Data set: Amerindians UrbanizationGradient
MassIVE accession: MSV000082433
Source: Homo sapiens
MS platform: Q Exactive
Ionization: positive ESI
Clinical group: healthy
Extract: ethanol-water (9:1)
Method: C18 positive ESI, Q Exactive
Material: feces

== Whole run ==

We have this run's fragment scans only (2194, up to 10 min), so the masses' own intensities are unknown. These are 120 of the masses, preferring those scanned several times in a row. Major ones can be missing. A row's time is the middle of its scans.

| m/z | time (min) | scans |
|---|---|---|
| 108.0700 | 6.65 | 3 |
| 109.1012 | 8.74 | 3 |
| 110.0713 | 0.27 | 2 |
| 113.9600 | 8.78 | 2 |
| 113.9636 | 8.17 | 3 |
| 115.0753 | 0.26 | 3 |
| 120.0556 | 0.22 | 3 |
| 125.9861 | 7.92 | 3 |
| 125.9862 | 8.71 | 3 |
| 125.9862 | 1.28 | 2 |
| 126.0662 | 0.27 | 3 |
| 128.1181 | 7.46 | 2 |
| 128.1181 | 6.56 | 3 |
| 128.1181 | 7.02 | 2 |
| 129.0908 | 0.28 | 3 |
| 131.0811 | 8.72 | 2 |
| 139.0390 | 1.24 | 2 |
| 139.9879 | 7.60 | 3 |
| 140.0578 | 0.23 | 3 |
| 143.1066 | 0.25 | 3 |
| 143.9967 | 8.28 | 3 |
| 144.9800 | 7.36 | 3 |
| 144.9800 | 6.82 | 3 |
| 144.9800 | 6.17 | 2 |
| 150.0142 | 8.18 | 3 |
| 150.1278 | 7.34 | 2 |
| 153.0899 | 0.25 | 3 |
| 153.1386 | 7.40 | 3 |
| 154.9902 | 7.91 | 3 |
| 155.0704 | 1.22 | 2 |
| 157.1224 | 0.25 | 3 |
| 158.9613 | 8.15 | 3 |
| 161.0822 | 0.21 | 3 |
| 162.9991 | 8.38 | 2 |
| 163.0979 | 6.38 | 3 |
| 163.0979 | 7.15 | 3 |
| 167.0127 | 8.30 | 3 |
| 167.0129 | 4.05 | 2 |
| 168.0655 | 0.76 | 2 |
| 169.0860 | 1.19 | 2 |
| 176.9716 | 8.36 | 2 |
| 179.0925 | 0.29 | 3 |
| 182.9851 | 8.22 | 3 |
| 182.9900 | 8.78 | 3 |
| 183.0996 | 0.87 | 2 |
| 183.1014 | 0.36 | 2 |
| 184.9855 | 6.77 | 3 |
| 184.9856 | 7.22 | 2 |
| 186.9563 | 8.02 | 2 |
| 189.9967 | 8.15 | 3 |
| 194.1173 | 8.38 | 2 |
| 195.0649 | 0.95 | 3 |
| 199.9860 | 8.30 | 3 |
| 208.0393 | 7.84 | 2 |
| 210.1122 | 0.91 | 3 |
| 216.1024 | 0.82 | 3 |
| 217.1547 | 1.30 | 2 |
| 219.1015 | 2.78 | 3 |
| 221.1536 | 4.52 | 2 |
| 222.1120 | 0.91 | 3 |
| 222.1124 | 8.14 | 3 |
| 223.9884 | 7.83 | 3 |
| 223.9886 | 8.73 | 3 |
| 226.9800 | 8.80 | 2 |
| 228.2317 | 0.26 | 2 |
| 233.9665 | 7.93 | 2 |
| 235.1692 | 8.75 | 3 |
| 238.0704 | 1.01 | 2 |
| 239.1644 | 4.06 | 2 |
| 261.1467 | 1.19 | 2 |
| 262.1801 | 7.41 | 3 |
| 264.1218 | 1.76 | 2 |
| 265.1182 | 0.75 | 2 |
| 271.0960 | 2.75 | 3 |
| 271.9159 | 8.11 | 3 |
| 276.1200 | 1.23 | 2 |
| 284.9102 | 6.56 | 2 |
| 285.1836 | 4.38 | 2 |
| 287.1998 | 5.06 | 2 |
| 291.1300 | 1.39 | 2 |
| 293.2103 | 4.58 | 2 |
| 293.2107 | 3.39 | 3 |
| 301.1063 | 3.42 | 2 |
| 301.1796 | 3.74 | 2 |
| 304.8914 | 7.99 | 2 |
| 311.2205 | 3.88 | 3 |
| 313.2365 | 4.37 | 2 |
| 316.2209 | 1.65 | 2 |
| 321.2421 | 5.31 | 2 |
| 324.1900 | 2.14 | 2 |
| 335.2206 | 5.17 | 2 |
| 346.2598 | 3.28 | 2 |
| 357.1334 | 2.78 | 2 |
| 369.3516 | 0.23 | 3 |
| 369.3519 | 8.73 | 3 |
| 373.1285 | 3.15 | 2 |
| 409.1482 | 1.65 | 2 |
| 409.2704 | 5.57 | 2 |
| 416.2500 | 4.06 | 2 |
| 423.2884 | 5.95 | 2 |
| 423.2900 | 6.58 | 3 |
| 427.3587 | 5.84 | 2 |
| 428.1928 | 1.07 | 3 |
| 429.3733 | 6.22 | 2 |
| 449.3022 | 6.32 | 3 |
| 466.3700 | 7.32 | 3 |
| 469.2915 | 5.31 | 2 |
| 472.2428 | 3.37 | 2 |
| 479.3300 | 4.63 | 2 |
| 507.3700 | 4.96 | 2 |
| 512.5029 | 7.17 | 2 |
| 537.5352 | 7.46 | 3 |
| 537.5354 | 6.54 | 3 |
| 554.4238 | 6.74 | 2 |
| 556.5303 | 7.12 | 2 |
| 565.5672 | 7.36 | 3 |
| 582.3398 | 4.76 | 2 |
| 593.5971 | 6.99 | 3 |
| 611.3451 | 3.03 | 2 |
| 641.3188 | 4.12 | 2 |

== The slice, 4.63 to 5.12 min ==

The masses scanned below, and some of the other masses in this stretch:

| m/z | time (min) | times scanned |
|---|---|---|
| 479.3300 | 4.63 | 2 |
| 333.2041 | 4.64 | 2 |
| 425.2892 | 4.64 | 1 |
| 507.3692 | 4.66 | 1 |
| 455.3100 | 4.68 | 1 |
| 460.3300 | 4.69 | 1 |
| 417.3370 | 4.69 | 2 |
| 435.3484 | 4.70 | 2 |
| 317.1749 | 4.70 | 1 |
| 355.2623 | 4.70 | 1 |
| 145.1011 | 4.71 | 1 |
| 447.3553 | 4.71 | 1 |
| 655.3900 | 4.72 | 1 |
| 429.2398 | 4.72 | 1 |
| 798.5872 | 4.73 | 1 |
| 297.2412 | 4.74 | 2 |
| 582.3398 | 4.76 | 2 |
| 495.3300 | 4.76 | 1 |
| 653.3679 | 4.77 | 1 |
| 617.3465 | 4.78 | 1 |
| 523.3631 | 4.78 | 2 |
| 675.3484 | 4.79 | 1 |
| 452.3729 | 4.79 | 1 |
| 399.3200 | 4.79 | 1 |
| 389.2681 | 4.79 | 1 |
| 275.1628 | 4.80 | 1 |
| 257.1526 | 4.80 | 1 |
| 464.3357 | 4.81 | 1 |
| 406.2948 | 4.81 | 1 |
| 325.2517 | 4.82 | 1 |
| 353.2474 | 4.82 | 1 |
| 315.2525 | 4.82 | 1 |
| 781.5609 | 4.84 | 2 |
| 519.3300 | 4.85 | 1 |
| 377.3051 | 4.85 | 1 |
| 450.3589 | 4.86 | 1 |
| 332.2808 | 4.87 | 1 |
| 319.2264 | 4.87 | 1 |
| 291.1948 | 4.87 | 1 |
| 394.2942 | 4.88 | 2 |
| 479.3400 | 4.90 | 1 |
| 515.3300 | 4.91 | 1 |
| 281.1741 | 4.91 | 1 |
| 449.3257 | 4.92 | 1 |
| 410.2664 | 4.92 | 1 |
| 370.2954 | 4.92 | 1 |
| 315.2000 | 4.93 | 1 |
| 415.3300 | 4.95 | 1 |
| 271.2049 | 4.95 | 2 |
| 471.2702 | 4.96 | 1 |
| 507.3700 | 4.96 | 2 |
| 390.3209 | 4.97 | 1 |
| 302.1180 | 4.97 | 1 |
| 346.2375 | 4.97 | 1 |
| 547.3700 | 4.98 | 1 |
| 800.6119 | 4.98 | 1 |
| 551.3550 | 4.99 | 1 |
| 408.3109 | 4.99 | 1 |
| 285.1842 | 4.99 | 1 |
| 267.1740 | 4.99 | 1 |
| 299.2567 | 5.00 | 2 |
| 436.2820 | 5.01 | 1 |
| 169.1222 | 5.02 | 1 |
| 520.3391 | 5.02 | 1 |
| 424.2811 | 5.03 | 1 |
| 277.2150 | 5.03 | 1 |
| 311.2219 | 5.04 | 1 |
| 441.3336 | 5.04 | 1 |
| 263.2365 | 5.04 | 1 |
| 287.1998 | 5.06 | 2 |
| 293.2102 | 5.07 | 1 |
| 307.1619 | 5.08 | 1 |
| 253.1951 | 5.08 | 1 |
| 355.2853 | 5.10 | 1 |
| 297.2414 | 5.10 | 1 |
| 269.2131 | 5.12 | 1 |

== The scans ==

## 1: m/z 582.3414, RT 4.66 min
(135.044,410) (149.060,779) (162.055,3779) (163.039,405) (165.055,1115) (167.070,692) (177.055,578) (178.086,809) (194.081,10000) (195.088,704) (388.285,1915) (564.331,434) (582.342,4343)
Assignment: Formula candidates: C34H48NO7+, score 0.78. Assuming C34H48NO7+: assigned ions: 564.331 C34H46NO6+, 388.285 C24H38NO3+, 194.081 C10H12NO3+, 178.086 C10H12NO2+, 177.055 C10H9O3+, 167.070 C9H11O3+, 165.055 C9H9O3+, 163.039 C9H7O3+, 162.055 C9H8NO2+, 149.060 C9H9O2+, 135.044 C8H7O2+. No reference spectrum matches.

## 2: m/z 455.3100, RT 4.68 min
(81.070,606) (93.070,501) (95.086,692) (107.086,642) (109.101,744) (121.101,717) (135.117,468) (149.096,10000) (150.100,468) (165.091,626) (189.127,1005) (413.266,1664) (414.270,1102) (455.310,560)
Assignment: By mass alone: 109.101 C8H13+, 107.086 C8H11+, 95.086 C7H11+, 93.070 C7H9+, 81.070 C6H9+. Formula candidates: C24H43N2O6+, score 0.18. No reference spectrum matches.

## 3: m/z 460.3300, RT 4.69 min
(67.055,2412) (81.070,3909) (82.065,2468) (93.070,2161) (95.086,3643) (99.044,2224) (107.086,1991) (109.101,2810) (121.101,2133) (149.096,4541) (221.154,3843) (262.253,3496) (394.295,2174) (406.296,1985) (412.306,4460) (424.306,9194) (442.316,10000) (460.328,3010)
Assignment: Ion formula C24H46NO7+; adduct and structure open. Estimated probability 0.94.
Annotated peaks:
  67.055 C5H7+
  81.070 C6H9+
  82.065 C5H8N+
  93.070 C7H9+
  95.086 C7H11+
  99.044 C5H7O2+
  107.086 C8H11+
  109.101 C8H13+
  149.096 C10H13O+
  221.154 C14H21O2+
  262.253 C18H32N+
  394.295 C23H40NO4+
  406.296 C24H40NO4+ loss of 3 H2O
  412.306 C23H42NO5+ loss of CH4O2
  424.306 C24H42NO5+ loss of 2 H2O
  442.316 C24H44NO6+ loss of H2O
  460.328 precursor

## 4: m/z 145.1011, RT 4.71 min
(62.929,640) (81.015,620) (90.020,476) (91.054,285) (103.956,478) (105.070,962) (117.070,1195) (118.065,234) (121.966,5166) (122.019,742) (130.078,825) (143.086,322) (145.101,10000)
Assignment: Tentative composition C11H13+. May be an in-source fragment.

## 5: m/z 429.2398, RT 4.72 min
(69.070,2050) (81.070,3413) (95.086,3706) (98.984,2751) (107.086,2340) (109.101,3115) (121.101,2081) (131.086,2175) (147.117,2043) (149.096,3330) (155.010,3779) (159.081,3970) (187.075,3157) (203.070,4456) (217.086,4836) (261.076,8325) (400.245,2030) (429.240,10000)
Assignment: By mass alone: 147.117 C11H15+, 131.086 C10H11+, 109.101 C8H13+, 107.086 C8H11+, 95.086 C7H11+, 81.070 C6H9+, 69.070 C5H9+. No confident formula. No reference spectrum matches.

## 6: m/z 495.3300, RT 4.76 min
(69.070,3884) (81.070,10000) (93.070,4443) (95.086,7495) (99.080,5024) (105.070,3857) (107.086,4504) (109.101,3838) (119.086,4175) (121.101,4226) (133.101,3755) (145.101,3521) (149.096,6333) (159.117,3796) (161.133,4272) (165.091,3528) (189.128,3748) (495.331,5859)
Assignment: Ion formula C28H47O7+; adduct and structure open. Estimated probability 0.99.
Structure candidates for C28H46O7 [M+H]+, most likely first:
  Pladienolide A, CCC(O)C(C)C1OC1CC(C)C=CC=C(C)C1OC(=O)CC(O)CCC(C)(O)C(O)C=CC1C 0.10
  CCC(O)C(C)C1OC1CC(C)C=CC=CC1OC(=O)C(C)C(O)CCC(C)(O)C(O)C=CC1C 0.07
  CCC(O)C(C)C1OC1CC(C)(O)C=CC=C(C)C1OC(=O)CC(O)CCC(C)(O)CC=CC1C 0.04
  CCC(O)C(C)C1OC1CC(C)C=CC=C(C)C1OC(=O)CC(O)CCC(C)(O)CCC(=O)C1C 0.03
  none of these 0.76
Annotated peaks:
  69.070 C5H9+
  81.070 C6H9+
  93.070 C7H9+
  95.086 C7H11+
  99.080 C6H11O+
  105.070 C8H9+
  107.086 C8H11+
  109.101 C8H13+
  119.086 C9H11+
  133.101 C10H13+
  145.101 C11H13+
  149.096 C10H13O+
  159.117 C12H15+
  161.133 C12H17+
  165.091 C10H13O2+
  189.128 C13H17O+
  495.331 precursor

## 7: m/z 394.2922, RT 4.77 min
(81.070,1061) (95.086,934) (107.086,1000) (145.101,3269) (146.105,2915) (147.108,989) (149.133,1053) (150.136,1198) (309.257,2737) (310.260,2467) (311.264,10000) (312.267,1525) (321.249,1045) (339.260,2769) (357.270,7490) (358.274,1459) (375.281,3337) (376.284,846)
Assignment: Tentative composition C23H40NO4+. This scan alone may not settle the call. Some main peaks are unassigned, so the spectrum may be mixed.

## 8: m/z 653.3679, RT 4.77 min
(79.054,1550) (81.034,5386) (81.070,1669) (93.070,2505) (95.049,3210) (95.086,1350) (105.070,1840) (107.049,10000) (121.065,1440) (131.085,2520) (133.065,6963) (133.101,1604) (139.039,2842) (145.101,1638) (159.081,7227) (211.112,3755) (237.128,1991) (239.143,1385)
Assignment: By mass alone: 145.101 C11H13+, 133.101 C10H13+, 131.085 C10H11+, 105.070 C8H9+, 95.086 C7H11+, 93.070 C7H9+, 81.070 C6H9+, 79.054 C6H7+. Formula candidates: C38H53O9+, score 0.28. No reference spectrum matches.

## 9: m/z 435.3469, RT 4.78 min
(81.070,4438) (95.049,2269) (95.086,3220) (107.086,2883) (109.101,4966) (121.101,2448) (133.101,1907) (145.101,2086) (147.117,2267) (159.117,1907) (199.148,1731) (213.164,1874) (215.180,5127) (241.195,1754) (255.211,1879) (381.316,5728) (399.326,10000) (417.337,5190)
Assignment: Ion formula C27H47O4+; adduct and structure open. Estimated probability 1.00.
Annotated peaks:
  81.070 C6H9+
  95.049 C6H7O+
  95.086 C7H11+
  107.086 C8H11+
  109.101 C8H13+
  133.101 C10H13+
  145.101 C11H13+
  147.117 C11H15+
  159.117 C12H15+
  199.148 C15H19+
  213.164 C16H21+
  215.180 C16H23+
  381.316 C27H41O+ loss of 3 H2O
  399.326 C27H43O2+ loss of 2 H2O
  417.337 C27H45O3+ loss of H2O

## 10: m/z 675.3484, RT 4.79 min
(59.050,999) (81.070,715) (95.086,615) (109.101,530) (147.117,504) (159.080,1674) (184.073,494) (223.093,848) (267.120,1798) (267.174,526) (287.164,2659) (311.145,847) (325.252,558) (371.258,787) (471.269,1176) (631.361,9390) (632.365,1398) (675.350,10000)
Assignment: Mass differences fit CO2 to 631.361. By mass alone: 147.117 C11H15+, 109.101 C8H13+, 95.086 C7H11+, 81.070 C6H9+, 59.050 C3H7O+. No confident formula. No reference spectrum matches.

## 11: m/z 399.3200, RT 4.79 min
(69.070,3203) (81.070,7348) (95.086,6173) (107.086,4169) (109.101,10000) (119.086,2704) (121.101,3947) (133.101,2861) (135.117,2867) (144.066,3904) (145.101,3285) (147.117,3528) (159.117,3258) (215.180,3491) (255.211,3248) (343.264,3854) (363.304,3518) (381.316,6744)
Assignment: By mass alone: 159.117 C12H15+, 147.117 C11H15+, 145.101 C11H13+, 144.066 C6H10NO3+, 135.117 C10H15+, 133.101 C10H13+, 119.086 C9H11+, 109.101 C8H13+, 107.086 C8H11+, 95.086 C7H11+, 81.070 C6H9+, 69.070 C5H9+. No confident formula. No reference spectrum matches.

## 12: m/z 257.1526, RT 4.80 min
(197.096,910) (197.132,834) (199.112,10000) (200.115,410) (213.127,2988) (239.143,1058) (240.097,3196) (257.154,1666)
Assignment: Ion formula C17H21O2+; adduct and structure open. Estimated probability 0.99.
Annotated peaks:
  197.096 C14H13O+ loss of C3H8O
  197.132 C15H17+ loss of C2H4O2
  199.112 C14H15O+ loss of C3H6O
  213.127 C15H17O+ loss of C2H4O
  239.143 C17H19O+ loss of H2O
  257.154 precursor

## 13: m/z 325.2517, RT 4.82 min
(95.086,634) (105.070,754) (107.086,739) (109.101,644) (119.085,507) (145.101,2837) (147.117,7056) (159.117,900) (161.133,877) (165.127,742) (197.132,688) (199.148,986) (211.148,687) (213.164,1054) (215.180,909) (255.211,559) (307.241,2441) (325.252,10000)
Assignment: Ion formula C23H33O+; adduct and structure open. Estimated probability 0.99.
Annotated peaks:
  95.086 C7H11+
  105.070 C8H9+
  107.086 C8H11+
  109.101 C8H13+
  119.085 C9H11+
  145.101 C11H13+
  147.117 C11H15+
  159.117 C12H15+
  161.133 C12H17+
  165.127 C11H17O+
  197.132 C15H17+
  199.148 C15H19+
  211.148 C16H19+
  213.164 C16H21+
  215.180 C16H23+
  255.211 C19H27+ loss of C4H6O
  307.241 C23H31+ loss of H2O
  325.252 precursor

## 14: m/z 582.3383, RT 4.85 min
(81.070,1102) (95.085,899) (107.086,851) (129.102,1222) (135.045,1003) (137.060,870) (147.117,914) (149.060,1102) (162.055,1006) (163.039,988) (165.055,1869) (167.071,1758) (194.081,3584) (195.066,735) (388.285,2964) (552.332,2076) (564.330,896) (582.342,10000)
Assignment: Mass differences fit H2O to 564.330. By mass alone: 147.117 C11H15+, 107.086 C8H11+, 95.085 C7H11+, 81.070 C6H9+. Formula candidates: C29H48N3O9+, score 0.41. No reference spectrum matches.

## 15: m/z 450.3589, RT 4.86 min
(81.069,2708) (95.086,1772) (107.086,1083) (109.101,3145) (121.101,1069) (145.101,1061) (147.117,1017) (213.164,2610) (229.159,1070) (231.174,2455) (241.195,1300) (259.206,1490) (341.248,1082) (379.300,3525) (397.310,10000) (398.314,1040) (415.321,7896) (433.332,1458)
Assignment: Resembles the [M+NH4]+ spectrum of trihydroxycholestanoic acid (CC(CCCC(C)C1CCC2C3C(O)CC4CC(O)CCC4(C)C3CC(O)C12C)C(=O)O, m/z 468.3684); the precursor differs by -H2O. 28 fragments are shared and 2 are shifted. That gives C27H48NO4+. The scaffold is a hypothesis.
Annotated peaks:
  81.069 C6H9+
  95.086 C7H11+
  107.086 C8H11+
  109.101 C8H13+
  145.101 C11H13+
  147.117 C11H15+
  213.164 C16H21+
  241.195 C18H25+
  379.300 C27H39O+
  397.310 C27H41O2+ loss of 2 H2O + NH3
  415.321 C27H43O3+ loss of H2O + NH3
  433.332 C27H45O4+ loss of NH3

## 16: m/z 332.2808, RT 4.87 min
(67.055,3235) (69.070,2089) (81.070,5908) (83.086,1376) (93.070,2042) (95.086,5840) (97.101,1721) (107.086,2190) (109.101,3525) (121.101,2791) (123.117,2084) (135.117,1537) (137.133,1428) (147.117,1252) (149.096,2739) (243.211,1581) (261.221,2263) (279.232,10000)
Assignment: C18H38NO4+; most likely C18H34O4 as [M+NH4]+. No structure assigned. Estimated probability 0.96.
Annotated peaks:
  67.055 C5H7+
  69.070 C5H9+
  81.070 C6H9+
  83.086 C6H11+
  93.070 C7H9+
  95.086 C7H11+
  97.101 C7H13+
  107.086 C8H11+
  109.101 C8H13+
  123.117 C9H15+
  135.117 C10H15+
  137.133 C10H17+
  147.117 C11H15+
  149.096 C10H13O+
  243.211 C18H27+
  261.221 C18H29O+
  279.232 C18H31O2+ loss of 2 H2O + NH3

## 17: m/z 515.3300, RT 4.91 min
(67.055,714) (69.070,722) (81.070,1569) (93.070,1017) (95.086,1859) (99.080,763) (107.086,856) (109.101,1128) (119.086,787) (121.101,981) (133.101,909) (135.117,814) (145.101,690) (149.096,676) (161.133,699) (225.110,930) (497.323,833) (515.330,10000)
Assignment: Formula candidates: C38H43O+, score 0.63; C30H47N2O3S+, score 0.27; C26H47N2O8+, score 0.09. Assuming C38H43O+: assigned ions: 497.323 C38H41+, 161.133 C12H17+, 149.096 C10H13O+, 145.101 C11H13+, 135.117 C10H15+, 133.101 C10H13+, 119.086 C9H11+, 109.101 C8H13+, 107.086 C8H11+, 99.080 C6H11O+, 95.086 C7H11+, 93.070 C7H9+, 81.070 C6H9+, 69.070 C5H9+, 67.055 C5H7+. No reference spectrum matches.

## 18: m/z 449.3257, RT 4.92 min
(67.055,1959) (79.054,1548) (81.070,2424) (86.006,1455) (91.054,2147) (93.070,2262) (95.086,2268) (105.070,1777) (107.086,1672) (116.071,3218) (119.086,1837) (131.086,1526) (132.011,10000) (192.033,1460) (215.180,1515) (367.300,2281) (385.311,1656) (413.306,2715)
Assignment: Tentative composition C27H45O5+. Estimated probability 0.70.
Annotated peaks:
  67.055 C5H7+
  79.054 C6H7+
  81.070 C6H9+
  91.054 C7H7+
  93.070 C7H9+
  95.086 C7H11+
  105.070 C8H9+
  107.086 C8H11+
  119.086 C9H11+
  131.086 C10H11+
  215.180 C16H23+
  367.300 C26H39O+
  385.311 C26H41O2+ loss of CH2O2 + H2O
  413.306 C27H41O3+ loss of 2 H2O

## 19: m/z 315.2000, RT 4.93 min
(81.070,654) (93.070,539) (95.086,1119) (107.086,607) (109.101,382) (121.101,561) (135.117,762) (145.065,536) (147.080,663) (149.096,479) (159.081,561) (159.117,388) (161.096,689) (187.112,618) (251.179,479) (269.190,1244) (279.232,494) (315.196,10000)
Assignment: By mass alone: 135.117 C10H15+, 109.101 C8H13+, 107.086 C8H11+, 95.086 C7H11+, 93.070 C7H9+, 81.070 C6H9+. No confident formula. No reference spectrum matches.

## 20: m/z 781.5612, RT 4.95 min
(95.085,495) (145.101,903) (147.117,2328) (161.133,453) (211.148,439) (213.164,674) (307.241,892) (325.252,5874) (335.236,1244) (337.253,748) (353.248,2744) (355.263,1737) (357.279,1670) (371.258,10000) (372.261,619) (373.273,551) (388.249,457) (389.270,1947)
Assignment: [M+H]+ of C48H76O8; a weak lead is CC(CCC(=O)O)C1CCC2C3C(O)CC4CC(OC(=O)CCC(C)C5CCC6C7C(O)CC8CC(O)CCC8(C)C7CC(=O)C56C)CCC4(C)C3CCC12C or something close to it. Estimated probability 0.58.
Annotated peaks:
  95.085 C7H11+
  145.101 C11H13+
  147.117 C11H15+
  161.133 C12H17+
  211.148 C16H19+
  213.164 C16H21+
  307.241 C23H31+
  325.252 C23H33O+
  335.236 C24H31O+
  337.253 C24H33O+
  353.248 C24H33O2+
  355.263 C24H35O2+
  357.279 C24H37O2+
  371.258 C24H35O3+
  373.273 C24H37O3+
  389.270 C24H37O4+

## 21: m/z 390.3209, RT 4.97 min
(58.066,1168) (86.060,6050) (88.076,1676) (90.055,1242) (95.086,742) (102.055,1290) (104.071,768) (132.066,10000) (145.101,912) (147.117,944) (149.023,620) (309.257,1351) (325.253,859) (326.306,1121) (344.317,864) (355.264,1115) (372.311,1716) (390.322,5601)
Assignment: C21H44NO5+; most likely C21H43NO5 as [M+H]+. No structure assigned. Estimated probability 0.95.
Structure candidates for C21H43NO5 [M+H]+, most likely first:
  CCCCCCCCCCCCCCC(O)C(O)C(CO)NC(C)C(=O)O (in silico) 0.18
  none of these 0.82
Annotated peaks:
  58.066 C3H8N+
  86.060 C4H8NO+
  88.076 C4H10NO+
  90.055 C3H8NO2+
  95.086 C7H11+
  102.055 C4H8NO2+
  104.071 C4H10NO2+
  132.066 C5H10NO3+
  145.101 C11H13+
  147.117 C11H15+
  326.306 C20H40NO2+ loss of CH2O2 + H2O
  344.317 C20H42NO3+ loss of CH2O2
  372.311 C21H42NO4+ loss of H2O
  390.322 precursor

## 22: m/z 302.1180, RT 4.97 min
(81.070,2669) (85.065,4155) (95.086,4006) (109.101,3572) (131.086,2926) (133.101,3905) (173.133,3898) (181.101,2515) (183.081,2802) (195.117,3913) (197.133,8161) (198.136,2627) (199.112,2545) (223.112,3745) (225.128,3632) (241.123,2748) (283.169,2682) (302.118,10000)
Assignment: By mass alone: 133.101 C10H13+, 131.086 C10H11+, 109.101 C8H13+, 95.086 C7H11+, 81.070 C6H9+. No confident formula. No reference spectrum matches.

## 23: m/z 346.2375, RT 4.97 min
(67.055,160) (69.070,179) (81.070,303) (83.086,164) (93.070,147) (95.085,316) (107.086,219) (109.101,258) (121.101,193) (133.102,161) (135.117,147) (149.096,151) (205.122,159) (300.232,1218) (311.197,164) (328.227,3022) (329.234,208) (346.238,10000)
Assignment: C21H32NO3+; most likely C21H31NO3 as [M+H]+. No structure assigned. Estimated probability 0.82.
Structure candidates for C21H31NO3 [M+H]+, most likely first:
  CC12CCC3C(CC4(O)C5CCN4CCC35C)C1CC1OC(=O)CC12 0.07
  CC(C(=O)O)C1CCC2C3CCC4NC(=O)C=CC4(C)C3CCC12C 0.05
  none of these 0.88
Annotated peaks:
  67.055 C5H7+
  69.070 C5H9+
  81.070 C6H9+
  83.086 C6H11+
  93.070 C7H9+
  95.085 C7H11+
  107.086 C8H11+
  109.101 C8H13+
  133.102 C10H13+
  135.117 C10H15+
  149.096 C10H13O+
  205.122 C13H17O2+
  300.232 C20H30NO+ loss of CH2O2
  328.227 C21H30NO2+ loss of H2O
  346.238 precursor

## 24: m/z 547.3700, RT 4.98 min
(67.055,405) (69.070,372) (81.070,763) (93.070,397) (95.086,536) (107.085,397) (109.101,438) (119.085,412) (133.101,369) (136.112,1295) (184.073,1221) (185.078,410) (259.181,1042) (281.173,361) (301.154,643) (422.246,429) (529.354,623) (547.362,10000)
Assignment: By mass alone: 136.112 C9H14N+, 133.101 C10H13+, 119.085 C9H11+, 109.101 C8H13+, 107.085 C8H11+, 95.086 C7H11+, 93.070 C7H9+, 81.070 C6H9+, 69.070 C5H9+, 67.055 C5H7+. No confident formula. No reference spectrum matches.

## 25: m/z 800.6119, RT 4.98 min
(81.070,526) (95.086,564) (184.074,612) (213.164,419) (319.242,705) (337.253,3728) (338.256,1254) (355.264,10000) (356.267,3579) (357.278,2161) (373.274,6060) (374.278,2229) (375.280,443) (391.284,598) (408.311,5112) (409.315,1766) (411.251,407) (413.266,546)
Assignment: By mass alone: 95.086 C7H11+, 81.070 C6H9+. No confident formula. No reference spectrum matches.

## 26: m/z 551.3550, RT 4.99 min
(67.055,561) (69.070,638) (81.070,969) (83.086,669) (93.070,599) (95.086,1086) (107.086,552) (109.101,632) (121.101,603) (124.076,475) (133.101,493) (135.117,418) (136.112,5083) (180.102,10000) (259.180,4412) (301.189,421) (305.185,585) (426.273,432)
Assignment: By mass alone: 136.112 C9H14N+, 109.101 C8H13+, 107.086 C8H11+, 95.086 C7H11+, 93.070 C7H9+, 83.086 C6H11+, 81.070 C6H9+, 69.070 C5H9+, 67.055 C5H7+. No confident formula. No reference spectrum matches.

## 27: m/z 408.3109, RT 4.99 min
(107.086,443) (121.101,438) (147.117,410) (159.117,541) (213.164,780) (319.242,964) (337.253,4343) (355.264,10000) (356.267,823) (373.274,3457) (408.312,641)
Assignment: [M+NH4]+ of C24H38O4; a weak lead is 7alpha-hydroxy-3-oxo-5beta-cholan-24-oate, CC(CCC(=O)O)C1CCC2C3C(O)CC4CC(=O)CCC4(C)C3CCC12C or something close to it. Estimated probability 0.68. Class: Steroids and steroid derivatives.
Annotated peaks:
  107.086 C8H11+
  147.117 C11H15+
  159.117 C12H15+
  213.164 C16H21+
  319.242 C24H31+
  337.253 C24H33O+
  355.264 C24H35O2+ loss of 2 H2O + NH3
  373.274 C24H37O3+ loss of H2O + NH3
  408.312 precursor

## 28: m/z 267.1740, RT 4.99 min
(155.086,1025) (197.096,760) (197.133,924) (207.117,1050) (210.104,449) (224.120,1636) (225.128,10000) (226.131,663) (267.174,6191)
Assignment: Ion formula C19H23O+; adduct and structure open. Estimated probability 1.00.
Annotated peaks:
  155.086 C12H11+
  197.096 C14H13O+ loss of C5H10
  197.133 C15H17+ loss of C4H6O
  207.117 C16H15+ loss of C3H8O
  224.120 C16H16O+•
  225.128 C16H17O+ loss of C3H6
  267.174 precursor

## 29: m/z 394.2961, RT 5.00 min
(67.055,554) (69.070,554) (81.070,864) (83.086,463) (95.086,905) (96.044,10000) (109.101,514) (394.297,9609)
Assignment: Tentative composition C23H40NO4+. This scan alone may not settle the call. Estimated probability 0.76.
Annotated peaks:
  67.055 C5H7+
  69.070 C5H9+
  81.070 C6H9+
  83.086 C6H11+
  95.086 C7H11+
  96.044 C5H6NO+
  109.101 C8H13+
  394.297 precursor

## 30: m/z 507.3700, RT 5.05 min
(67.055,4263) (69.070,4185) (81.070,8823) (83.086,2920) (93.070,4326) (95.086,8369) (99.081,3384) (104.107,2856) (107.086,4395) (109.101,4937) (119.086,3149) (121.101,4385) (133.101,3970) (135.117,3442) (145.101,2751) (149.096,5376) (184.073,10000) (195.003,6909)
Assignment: By mass alone: 145.101 C11H13+, 135.117 C10H15+, 133.101 C10H13+, 119.086 C9H11+, 109.101 C8H13+, 107.086 C8H11+, 104.107 C5H14NO+, 95.086 C7H11+, 93.070 C7H9+, 83.086 C6H11+, 81.070 C6H9+, 69.070 C5H9+, 67.055 C5H7+. Possible markers: 104.107 (choline). No confident formula. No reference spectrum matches.

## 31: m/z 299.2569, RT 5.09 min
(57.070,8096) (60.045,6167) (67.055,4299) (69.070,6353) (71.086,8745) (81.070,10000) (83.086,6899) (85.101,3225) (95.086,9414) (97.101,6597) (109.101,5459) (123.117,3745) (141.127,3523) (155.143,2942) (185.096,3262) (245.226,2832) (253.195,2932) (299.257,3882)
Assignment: C18H35O3+; most likely C18H34O3 as [M+H]+. No structure assigned. Estimated probability 0.83. Class: Fatty Acyls.
Structure candidates for C18H34O3 [M+H]+, most likely first:
  9-Oxooctadecanoic acid, CCCCCCCCCC(=O)CCCCCCCC(=O)O 0.46
  10-Oxooctadecanoic acid, CCCCCCCCC(=O)CCCCCCCCC(=O)O 0.05
  FA 18:1+1O, CCCCCCCCC1OC1CCCCCCCC(=O)O 0.04
  none of these 0.45
Annotated peaks:
  57.070 C4H9+
  67.055 C5H7+
  69.070 C5H9+
  71.086 C5H11+
  81.070 C6H9+
  83.086 C6H11+
  85.101 C6H13+
  95.086 C7H11+
  97.101 C7H13+
  109.101 C8H13+
  123.117 C9H15+
  141.127 C9H17O+
  155.143 C10H19O+
  245.226 C18H29+ loss of 3 H2O
  299.257 precursor

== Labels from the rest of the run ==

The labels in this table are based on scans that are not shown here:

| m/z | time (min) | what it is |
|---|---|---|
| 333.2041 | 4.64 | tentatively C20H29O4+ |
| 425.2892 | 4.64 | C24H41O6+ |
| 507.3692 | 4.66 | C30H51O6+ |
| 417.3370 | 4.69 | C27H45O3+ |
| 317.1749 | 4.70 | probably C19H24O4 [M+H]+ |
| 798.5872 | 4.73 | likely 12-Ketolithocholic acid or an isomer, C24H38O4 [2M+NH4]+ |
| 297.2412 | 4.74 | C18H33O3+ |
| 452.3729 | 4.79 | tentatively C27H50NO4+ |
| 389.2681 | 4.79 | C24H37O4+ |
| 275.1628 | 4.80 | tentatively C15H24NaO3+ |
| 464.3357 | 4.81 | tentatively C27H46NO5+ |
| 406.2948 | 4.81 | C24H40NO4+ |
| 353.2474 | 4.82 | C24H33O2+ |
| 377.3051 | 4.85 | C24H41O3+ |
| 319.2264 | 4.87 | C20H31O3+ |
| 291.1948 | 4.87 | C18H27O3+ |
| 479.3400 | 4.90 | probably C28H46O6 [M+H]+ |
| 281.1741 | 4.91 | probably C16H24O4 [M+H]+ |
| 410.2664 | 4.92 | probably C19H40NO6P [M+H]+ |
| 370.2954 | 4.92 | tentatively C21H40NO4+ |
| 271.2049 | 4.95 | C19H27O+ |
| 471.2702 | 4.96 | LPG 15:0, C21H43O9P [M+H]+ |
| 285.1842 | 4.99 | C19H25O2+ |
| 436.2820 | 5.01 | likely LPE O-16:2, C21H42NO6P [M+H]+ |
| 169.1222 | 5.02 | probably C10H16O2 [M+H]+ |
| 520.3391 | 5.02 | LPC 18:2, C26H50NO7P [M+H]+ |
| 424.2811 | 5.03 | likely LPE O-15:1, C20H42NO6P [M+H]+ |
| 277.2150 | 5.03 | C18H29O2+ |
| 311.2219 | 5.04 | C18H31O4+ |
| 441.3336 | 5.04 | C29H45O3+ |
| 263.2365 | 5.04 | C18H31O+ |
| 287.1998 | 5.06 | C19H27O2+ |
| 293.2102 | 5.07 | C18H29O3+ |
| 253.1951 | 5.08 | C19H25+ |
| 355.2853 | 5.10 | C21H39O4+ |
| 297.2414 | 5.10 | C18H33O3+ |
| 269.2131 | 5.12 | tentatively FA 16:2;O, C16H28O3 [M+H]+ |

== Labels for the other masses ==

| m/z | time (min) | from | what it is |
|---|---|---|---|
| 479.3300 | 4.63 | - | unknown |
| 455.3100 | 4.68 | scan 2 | unknown |
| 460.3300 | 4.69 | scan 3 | C24H46NO7+ |
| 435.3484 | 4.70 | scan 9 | C27H47O4+ |
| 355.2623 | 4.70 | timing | probably [M+H-2H2O]+ of the molecule that gives 798.5872 (likely 12-Ketolithocholic acid or an isomer) |
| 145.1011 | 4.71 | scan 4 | tentatively C11H13+ |
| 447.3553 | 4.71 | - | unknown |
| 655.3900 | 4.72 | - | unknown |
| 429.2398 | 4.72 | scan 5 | unknown |
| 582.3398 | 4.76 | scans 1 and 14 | unknown |
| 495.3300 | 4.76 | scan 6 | C28H47O7+ |
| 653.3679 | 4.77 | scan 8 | unknown |
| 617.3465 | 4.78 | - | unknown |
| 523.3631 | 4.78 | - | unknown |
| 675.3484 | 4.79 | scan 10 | unknown |
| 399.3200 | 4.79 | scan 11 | unknown |
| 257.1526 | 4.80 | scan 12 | C17H21O2+ |
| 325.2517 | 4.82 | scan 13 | C23H33O+ |
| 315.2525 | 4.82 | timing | probably [M+H]+ of the molecule that gives 332.2808 (C18H34O4) |
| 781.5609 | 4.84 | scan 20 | tentatively CC(CCC(=O)O)C1CCC2C3C(O)CC4CC(OC(=O)CCC(C)C5CCC6C7C(O)CC8CC(O)CCC8(C)C7CC(=O)C56C)CCC4(C)C3CCC12C or an isomer, C48H76O8 [M+H]+ |
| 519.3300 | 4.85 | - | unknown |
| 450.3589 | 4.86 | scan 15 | C27H48NO4+ |
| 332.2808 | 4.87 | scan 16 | probably C18H34O4 [M+NH4]+ |
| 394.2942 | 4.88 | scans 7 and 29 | tentatively C23H40NO4+ (the spectrum may be mixed) |
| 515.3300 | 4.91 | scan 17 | unknown |
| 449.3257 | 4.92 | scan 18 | tentatively C27H45O5+ |
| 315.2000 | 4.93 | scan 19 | unknown |
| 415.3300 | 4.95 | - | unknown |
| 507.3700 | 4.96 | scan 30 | unknown |
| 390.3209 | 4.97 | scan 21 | probably C21H43NO5 [M+H]+ |
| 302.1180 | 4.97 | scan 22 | unknown |
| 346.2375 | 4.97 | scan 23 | probably C21H31NO3 [M+H]+ |
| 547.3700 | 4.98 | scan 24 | unknown |
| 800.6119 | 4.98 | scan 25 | unknown |
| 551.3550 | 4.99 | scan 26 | unknown |
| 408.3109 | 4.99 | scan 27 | tentatively 7alpha-hydroxy-3-oxo-5beta-cholan-24-oate or an isomer, C24H38O4 [M+NH4]+ |
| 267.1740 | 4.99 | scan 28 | C19H23O+ |
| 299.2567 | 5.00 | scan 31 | probably C18H34O3 [M+H]+ |
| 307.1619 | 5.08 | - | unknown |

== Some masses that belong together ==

- At 4.73 min, 2 masses probably come from one molecule, likely 12-Ketolithocholic acid or an isomer (C24H38O4): 798.5872 [2M+NH4]+ and 355.2623 [M+H-2H2O]+.
- At 4.87 min, 2 masses probably come from one molecule, C18H34O4: 332.2808 [M+NH4]+ and 315.2525 [M+H]+.